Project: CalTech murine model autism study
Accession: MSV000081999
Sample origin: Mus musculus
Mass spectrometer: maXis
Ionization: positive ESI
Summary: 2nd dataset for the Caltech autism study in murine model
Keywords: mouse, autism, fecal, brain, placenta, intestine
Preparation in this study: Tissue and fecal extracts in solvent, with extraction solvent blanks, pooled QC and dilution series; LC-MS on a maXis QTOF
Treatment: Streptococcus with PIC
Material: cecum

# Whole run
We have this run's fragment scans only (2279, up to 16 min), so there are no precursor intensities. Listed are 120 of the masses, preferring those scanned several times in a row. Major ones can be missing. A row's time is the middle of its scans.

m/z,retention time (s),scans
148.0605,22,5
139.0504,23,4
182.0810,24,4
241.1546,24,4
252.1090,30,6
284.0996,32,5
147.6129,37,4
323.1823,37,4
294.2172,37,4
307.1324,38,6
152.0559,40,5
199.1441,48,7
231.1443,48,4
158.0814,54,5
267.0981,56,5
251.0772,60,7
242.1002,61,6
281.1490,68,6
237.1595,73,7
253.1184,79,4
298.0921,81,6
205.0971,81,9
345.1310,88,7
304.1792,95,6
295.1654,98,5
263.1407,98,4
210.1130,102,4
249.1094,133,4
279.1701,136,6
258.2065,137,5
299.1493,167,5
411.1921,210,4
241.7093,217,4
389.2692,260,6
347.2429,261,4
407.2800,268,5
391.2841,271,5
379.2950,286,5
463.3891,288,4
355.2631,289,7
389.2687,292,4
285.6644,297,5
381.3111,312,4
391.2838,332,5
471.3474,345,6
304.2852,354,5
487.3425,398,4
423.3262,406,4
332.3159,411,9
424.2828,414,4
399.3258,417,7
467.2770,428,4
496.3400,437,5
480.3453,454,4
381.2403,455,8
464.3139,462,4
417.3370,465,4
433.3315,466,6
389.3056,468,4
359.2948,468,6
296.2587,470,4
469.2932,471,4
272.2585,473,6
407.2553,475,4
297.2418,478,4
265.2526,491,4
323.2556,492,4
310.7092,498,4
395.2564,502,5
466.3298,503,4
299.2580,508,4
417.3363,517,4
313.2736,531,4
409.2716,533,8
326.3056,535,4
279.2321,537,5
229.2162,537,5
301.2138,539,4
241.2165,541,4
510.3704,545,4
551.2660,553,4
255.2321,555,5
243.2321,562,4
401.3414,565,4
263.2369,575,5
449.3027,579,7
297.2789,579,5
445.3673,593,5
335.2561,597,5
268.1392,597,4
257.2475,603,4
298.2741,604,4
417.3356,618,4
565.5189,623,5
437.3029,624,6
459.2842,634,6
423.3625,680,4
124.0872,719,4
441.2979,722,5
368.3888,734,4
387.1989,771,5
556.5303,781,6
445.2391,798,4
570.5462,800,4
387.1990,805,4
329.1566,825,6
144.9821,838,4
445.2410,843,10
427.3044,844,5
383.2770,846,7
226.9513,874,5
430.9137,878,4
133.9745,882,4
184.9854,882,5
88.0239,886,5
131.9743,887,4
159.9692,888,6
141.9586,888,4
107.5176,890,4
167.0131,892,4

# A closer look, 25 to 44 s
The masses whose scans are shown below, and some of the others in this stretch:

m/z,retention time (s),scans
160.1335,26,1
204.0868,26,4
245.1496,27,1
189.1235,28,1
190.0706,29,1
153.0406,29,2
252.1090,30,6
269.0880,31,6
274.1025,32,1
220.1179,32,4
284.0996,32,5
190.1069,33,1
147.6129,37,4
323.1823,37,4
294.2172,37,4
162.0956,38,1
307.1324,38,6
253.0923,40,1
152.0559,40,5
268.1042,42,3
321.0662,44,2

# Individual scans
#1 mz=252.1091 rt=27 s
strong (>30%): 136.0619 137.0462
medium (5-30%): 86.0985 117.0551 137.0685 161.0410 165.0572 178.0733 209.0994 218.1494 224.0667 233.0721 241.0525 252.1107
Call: Ion C10H14N5O3+, likely [M+H]+ of C10H13N5O3; structure open. Class: Imidazopyrimidines.
Chance of each structure for C10H13N5O3 [M+H]+:
- 0.10 cordycepin, Nc1ncnc2c1ncn2C1OC(CO)CC1O
- 0.90 other
Fragment ions:
- 117.0551 = C5H9O3+
- 136.0619 = C5H6N5+
- 137.0462 = C5H5N4O+
- 178.0733 = C7H8N5O+
- 252.1107 = precursor

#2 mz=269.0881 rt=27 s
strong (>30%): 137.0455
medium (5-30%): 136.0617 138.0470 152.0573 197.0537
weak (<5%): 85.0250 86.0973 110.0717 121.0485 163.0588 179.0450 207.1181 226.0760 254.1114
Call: Ion C10H13N4O5+, likely [M+H]+ of C10H12N4O5; structure open.
Chance of each structure for C10H12N4O5 [M+H]+:
- 0.21 Allopurinol riboside, OCC1OC(n2ncc3c(O)ncnc32)C(O)C1O
- 0.04 Inosine, O=c1nc[nH]c2c1ncn2C1OC(CO)C(O)C1O
- 0.75 other
Fragment ions:
- 110.0717 = C5H8N3+
- 136.0617 = C4H10NO4+
- 137.0455 = C5H5N4O+
- 179.0450 = C8H7N2O3+

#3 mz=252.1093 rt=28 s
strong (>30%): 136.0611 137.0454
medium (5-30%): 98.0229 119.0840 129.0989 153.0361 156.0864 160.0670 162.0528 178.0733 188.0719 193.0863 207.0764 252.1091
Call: Ion C10H14N5O3+, likely [M+H]+ of C10H13N5O3; structure open. Class: Imidazopyrimidines.
Chance of each structure for C10H13N5O3 [M+H]+:
- 0.15 cordycepin, Nc1ncnc2c1ncn2C1OC(CO)CC1O
- 0.08 Oxetanocin A, Nc1ncnc2c1ncn2C1OC(CO)C1CO
- 0.07 5'-deoxyadenosine, CC1OC(n2cnc3c(N)ncnc32)C(O)C1O
- 0.03 Deoxyadenosine, Nc1ncnc2c1ncn2C1CC(O)C(CO)O1
- 0.03 Nc1ncnc2c1ncn2C1OCC(CO)C1O
- 0.64 other
Fragment ions:
- 98.0229 = C4H4NO2+
- 136.0611 = C5H6N5+
- 137.0454 = C5H5N4O+
- 178.0733 = C7H8N5O+
- 252.1091 = precursor

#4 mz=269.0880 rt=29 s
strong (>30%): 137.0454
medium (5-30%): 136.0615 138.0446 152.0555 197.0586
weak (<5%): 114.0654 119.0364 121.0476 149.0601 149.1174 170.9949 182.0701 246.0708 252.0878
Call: Tentatively Inosine, O=c1nc[nH]c2c1ncn2C1OC(CO)C(O)C1O (C10H12N4O5, [M+H]+).
Chance of each structure for C10H12N4O5 [M+H]+:
- 0.69 Inosine, O=c1nc[nH]c2c1ncn2C1OC(CO)C(O)C1O
- 0.11 Allopurinol riboside, OCC1OC(n2ncc3c(O)ncnc32)C(O)C1O
- 0.20 other
Fragment ions:
- 136.0615 = C4H10NO4+
- 137.0454 = C5H5N4O+
- 152.0555 = C4H10NO5+

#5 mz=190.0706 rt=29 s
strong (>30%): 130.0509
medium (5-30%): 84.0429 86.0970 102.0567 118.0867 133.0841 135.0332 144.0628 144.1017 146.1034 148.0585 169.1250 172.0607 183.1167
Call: Precursor loses H2O to 172.0607. Small ions: 118.0867 C5H12NO2+, 86.0970 C5H12N+. No formula scored well. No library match.

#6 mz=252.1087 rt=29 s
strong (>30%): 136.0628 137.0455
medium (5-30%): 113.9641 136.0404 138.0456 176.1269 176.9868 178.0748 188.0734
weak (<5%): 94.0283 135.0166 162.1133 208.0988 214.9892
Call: Ion C10H14N5O3+, likely [M+H]+ of C10H13N5O3; structure open. Class: Imidazopyrimidines.
Chance of each structure for C10H13N5O3 [M+H]+:
- 0.10 cordycepin, Nc1ncnc2c1ncn2C1OC(CO)CC1O
- 0.90 other
Fragment ions:
- 94.0283 = C5H4NO+
- 136.0404 = C7H6NO2+
- 137.0455 = C5H5N4O+

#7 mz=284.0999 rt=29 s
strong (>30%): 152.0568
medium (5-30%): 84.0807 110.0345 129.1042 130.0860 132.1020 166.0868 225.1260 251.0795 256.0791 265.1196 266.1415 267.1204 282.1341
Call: Ion C10H14N5O5+, likely [M+H]+ of C10H13N5O5; structure open.
Chance of each structure for C10H13N5O5 [M+H]+:
- 0.10 Guanosine, Nc1nc2c(ncn2C2OC(CO)C(O)C2O)c(=O)[nH]1
- 0.03 CC1OC(O)(n2cnc3c(=O)[nH]c(N)nc32)C(O)C1O
- 0.87 other
Fragment ions:
- 84.0807 = C5H10N+
- 110.0345 = C4H4N3O+
- 130.0860 = C6H12NO2+
- 152.0568 = C5H6N5O+

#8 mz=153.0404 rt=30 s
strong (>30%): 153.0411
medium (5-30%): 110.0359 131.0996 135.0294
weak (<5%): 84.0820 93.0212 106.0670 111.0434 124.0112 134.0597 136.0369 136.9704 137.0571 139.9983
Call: Ion C5H5N4O2+, likely [M+H]+ of C5H4N4O2; structure open.

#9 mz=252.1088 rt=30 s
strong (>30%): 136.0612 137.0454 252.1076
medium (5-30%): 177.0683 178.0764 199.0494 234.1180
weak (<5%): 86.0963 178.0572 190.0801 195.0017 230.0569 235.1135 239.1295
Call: Ion C10H14N5O3+, likely [M+H]+ of C10H13N5O3; structure open.
Chance of each structure for C10H13N5O3 [M+H]+:
- 0.19 cordycepin, Nc1ncnc2c1ncn2C1OC(CO)CC1O
- 0.04 5'-deoxyadenosine, CC1OC(n2cnc3c(N)ncnc32)C(O)C1O
- 0.77 other
Fragment ions:
- 136.0612 = C5H6N5+
- 137.0454 = C5H5N4O+
- 252.1076 = precursor

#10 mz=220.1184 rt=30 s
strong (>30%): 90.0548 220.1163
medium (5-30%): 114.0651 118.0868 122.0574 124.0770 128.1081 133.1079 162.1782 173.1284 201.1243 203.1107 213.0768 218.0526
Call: Ion formula probably C9H18NO5+.

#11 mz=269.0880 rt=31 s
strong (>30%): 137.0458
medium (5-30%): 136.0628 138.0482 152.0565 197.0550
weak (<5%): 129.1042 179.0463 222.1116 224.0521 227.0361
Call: [M+H]+ of C10H12N4O5, probably Inosine, O=c1nc[nH]c2c1ncn2C1OC(CO)C(O)C1O. Class: Purine nucleosides.
Chance of each structure for C10H12N4O5 [M+H]+:
- 0.71 Inosine, O=c1nc[nH]c2c1ncn2C1OC(CO)C(O)C1O
- 0.11 Allopurinol riboside, OCC1OC(n2ncc3c(O)ncnc32)C(O)C1O
- 0.18 other
Fragment ions:
- 137.0458 = C5H5N4O+ (*n1cnc2c(=O)nc[nH]c21)
- 152.0565 = C4H10NO5+
- 197.0550 = C8H9N2O4+

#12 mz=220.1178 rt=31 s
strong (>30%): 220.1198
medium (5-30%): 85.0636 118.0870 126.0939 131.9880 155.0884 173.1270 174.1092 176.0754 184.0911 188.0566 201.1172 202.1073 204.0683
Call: Ion formula probably C9H18NO5+.

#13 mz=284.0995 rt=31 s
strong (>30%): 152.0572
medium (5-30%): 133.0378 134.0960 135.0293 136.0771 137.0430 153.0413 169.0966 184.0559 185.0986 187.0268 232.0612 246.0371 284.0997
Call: Ion C10H14N5O5+, likely [M+H]+ of C10H13N5O5; structure open.
Chance of each structure for C10H13N5O5 [M+H]+:
- 0.16 Guanosine, Nc1nc2c(ncn2C2OC(CO)C(O)C2O)c(=O)[nH]1
- 0.05 Crotonoside, Nc1nc(O)nc2c1ncn2C1OC(CO)C(O)C1O
- 0.79 other
Fragment ions:
- 152.0572 = C5H6N5O+
- 153.0413 = C5H5N4O2+
- 169.0966 = C8H13N2O2+
- 284.0997 = precursor

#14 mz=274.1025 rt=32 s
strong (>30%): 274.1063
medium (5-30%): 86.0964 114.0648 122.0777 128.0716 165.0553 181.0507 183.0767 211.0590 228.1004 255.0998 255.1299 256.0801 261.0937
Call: Small ions: 128.0716 C6H10NO2+, 86.0964 C5H12N+. Possible markers: 86.0964 (leucine or isoleucine immonium). No formula scored well. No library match.

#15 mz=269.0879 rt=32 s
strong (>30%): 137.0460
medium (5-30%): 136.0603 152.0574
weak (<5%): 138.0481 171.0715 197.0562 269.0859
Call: [M+H]+ of C10H12N4O5, probably Inosine, O=c1nc[nH]c2c1ncn2C1OC(CO)C(O)C1O. Class: Purine nucleosides.
Chance of each structure for C10H12N4O5 [M+H]+:
- 0.89 Inosine, O=c1nc[nH]c2c1ncn2C1OC(CO)C(O)C1O
- 0.11 other
Fragment ions:
- 136.0603 = C4H10NO4+
- 137.0460 = C5H5N4O+ (*n1cnc2c(=O)nc[nH]c21)
- 269.0859 = precursor

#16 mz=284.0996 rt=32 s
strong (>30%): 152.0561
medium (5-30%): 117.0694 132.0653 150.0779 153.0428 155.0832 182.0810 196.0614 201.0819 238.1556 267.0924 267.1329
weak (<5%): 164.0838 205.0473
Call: Ion C10H14N5O5+, likely [M+H]+ of C10H13N5O5; structure open. Class: Purine nucleosides.
Chance of each structure for C10H13N5O5 [M+H]+:
- 0.10 Guanosine, Nc1nc2c(ncn2C2OC(CO)C(O)C2O)c(=O)[nH]1
- 0.08 7-beta-Ribofuranosylguanine, Nc1nc2ncn(C3OC(CO)C(O)C3O)c2c(=O)[nH]1
- 0.82 other
Fragment ions:
- 132.0653 = C5H10NO3+
- 150.0779 = C6H8N5+
- 152.0561 = C5H6N5O+

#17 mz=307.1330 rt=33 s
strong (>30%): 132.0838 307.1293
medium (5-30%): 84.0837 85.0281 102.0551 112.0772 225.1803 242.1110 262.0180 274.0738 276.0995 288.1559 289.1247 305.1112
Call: Small ions: 102.0551 C4H8NO2+, 85.0281 C4H5O2+. No formula scored well. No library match.

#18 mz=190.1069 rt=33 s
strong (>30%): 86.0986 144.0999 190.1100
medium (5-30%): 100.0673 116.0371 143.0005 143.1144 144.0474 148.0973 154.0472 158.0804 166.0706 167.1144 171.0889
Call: The ion is C8H16NO4+.

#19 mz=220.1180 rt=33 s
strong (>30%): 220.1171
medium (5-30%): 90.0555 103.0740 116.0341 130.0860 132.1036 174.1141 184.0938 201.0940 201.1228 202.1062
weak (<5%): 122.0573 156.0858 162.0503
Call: Ion C9H18NO5+, likely [M+H]+ of C9H17NO5; structure open.

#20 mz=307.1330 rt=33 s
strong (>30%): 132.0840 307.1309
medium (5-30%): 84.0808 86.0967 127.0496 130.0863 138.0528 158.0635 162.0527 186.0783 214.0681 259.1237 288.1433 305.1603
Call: Small ions: 86.0967 C5H12N+, 84.0808 C5H10N+. Possible markers: 84.0808 (lysine or pipecolate immonium). No formula scored well. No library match.

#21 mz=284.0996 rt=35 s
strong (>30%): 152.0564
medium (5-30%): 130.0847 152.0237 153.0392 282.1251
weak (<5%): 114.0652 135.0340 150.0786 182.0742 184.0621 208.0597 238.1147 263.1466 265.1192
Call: Ion C10H14N5O5+, likely [M+H]+ of C10H13N5O5; structure open. Class: Purine nucleosides.
Fragment ions:
- 152.0564 = C5H6N5O+

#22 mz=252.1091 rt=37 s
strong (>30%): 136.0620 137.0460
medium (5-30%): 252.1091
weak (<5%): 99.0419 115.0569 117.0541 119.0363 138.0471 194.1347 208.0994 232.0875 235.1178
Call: Tentatively Deoxyadenosine, Nc1ncnc2c1ncn2C1CC(O)C(CO)O1 (C10H13N5O3, [M+H]+).
Chance of each structure for C10H13N5O3 [M+H]+:
- 0.53 Deoxyadenosine, Nc1ncnc2c1ncn2C1CC(O)C(CO)O1
- 0.10 cordycepin, Nc1ncnc2c1ncn2C1OC(CO)CC1O
- 0.07 5'-deoxyadenosine, CC1OC(n2cnc3c(N)ncnc32)C(O)C1O
- 0.30 other
Fragment ions:
- 136.0620 = C5H6N5+
- 137.0460 = C5H5N4O+
- 252.1091 = precursor

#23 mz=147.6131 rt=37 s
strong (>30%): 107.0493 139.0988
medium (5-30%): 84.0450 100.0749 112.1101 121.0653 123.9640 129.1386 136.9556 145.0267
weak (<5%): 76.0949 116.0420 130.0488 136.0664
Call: No formula scored well. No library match.

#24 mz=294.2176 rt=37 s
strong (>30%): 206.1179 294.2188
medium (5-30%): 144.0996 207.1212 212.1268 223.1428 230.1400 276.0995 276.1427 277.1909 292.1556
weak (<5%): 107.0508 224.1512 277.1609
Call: Ion formula probably C16H28N3O2+.
Chance of each structure for C16H27N3O2 [M+H]+:
- 0.08 Cc1ccc(OCC(=O)NCCCNCCCCN)cc1 (in silico)
- 0.03 COc1cccc(CC(=O)NCCCNCCCCN)c1 (in silico)
- 0.89 other
Fragment ions:
- 206.1179 = C12H16NO2+
- 223.1428 = C12H19N2O2+
- 277.1909 = C16H25N2O2+
- 294.2188 = precursor

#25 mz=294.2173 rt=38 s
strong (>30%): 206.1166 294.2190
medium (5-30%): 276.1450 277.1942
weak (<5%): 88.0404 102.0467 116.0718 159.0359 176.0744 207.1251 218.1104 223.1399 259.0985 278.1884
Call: Ion formula probably C16H28N3O2+.
Fragment ions:
- 88.0404 = C3H6NO2+
- 116.0718 = C5H10NO2+
- 206.1166 = C12H16NO2+
- 278.1884 = C15H24N3O2+
- 294.2190 = precursor

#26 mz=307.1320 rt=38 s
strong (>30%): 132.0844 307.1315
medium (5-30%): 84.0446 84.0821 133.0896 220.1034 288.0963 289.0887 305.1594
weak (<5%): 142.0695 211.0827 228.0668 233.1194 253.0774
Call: Small ions: 84.0821 C5H10N+, 84.0446 C4H6NO+. Possible markers: 84.0821 (lysine or pipecolate immonium). No formula scored well. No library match.

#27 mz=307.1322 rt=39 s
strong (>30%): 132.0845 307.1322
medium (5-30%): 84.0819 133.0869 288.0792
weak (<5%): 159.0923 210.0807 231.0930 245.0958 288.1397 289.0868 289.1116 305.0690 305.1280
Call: Small ions: 84.0819 C5H10N+. Possible markers: 84.0819 (lysine or pipecolate immonium). Candidate ion formulas, none certain: C12H23N2O5S+ 0.16. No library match.

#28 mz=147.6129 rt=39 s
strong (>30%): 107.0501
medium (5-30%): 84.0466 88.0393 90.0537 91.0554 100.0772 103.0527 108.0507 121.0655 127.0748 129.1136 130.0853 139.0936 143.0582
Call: No formula scored well. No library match.

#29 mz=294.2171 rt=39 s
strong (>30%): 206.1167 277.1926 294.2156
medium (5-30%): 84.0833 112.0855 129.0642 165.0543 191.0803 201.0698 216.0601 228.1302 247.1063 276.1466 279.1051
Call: Ion formula probably C16H28N3O2+.
Chance of each structure for C16H27N3O2 [M+H]+:
- 0.08 Cc1ccc(OCC(=O)NCCCNCCCCN)cc1 (in silico)
- 0.03 Cc1ccccc1OCC(=O)NCCCNCCCCN (in silico)
- 0.89 other
Fragment ions:
- 206.1167 = C12H16NO2+
- 277.1926 = C16H25N2O2+
- 294.2156 = precursor

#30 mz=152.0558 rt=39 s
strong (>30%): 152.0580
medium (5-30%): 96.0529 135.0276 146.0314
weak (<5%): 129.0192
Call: Ion formula probably C5H6N5O+. Possibly formed in the source.

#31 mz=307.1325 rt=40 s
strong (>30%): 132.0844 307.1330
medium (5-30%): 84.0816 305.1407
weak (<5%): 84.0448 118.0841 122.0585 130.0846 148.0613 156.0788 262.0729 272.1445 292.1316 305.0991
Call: Small ions: 84.0816 C5H10N+, 84.0448 C4H6NO+. Possible markers: 84.0816 (lysine or pipecolate immonium). Candidate ion formulas, none certain: C12H23N2O5S+ 0.21. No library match.

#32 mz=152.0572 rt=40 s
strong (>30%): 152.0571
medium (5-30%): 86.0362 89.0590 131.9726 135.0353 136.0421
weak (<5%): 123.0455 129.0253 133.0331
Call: The ion is C5H6N5O+. A better scan would help confirm this.

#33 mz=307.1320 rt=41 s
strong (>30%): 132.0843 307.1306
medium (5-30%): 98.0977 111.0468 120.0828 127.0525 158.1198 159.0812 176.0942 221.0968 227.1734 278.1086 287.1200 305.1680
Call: Small ions: 98.0977 C6H12N+. No formula scored well. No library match.

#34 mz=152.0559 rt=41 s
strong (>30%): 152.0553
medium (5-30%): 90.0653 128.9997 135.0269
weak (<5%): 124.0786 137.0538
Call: Ion formula probably C5H6N5O+.

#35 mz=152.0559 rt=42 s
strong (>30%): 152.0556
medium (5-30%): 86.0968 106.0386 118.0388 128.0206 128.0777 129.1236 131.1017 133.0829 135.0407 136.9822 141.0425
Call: The ion is C5H6N5O+. A better scan would help confirm this. Much of the strong signal is not assigned to this ion.

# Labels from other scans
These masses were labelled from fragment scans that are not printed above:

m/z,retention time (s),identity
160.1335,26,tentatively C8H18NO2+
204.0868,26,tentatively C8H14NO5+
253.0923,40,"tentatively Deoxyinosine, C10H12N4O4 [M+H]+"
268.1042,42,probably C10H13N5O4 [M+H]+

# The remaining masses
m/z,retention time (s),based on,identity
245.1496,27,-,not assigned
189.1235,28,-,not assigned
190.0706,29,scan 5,not assigned
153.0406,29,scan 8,probably C5H4N4O2 [M+H]+
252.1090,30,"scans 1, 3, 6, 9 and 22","tentatively Deoxyadenosine, C10H13N5O3 [M+H]+"
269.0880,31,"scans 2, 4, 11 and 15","likely Inosine, C10H12N4O5 [M+H]+"
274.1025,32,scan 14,not assigned
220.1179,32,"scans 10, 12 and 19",probably C9H17NO5 [M+H]+
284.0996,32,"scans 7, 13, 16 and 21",probably C10H13N5O5 [M+H]+
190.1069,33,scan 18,probably C8H16NO4+
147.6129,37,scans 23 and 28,not assigned
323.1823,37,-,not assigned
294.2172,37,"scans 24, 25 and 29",tentatively C16H28N3O2+
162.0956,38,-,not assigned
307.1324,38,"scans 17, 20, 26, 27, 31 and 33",not assigned
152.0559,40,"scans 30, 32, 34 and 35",tentatively C5H6N5O+
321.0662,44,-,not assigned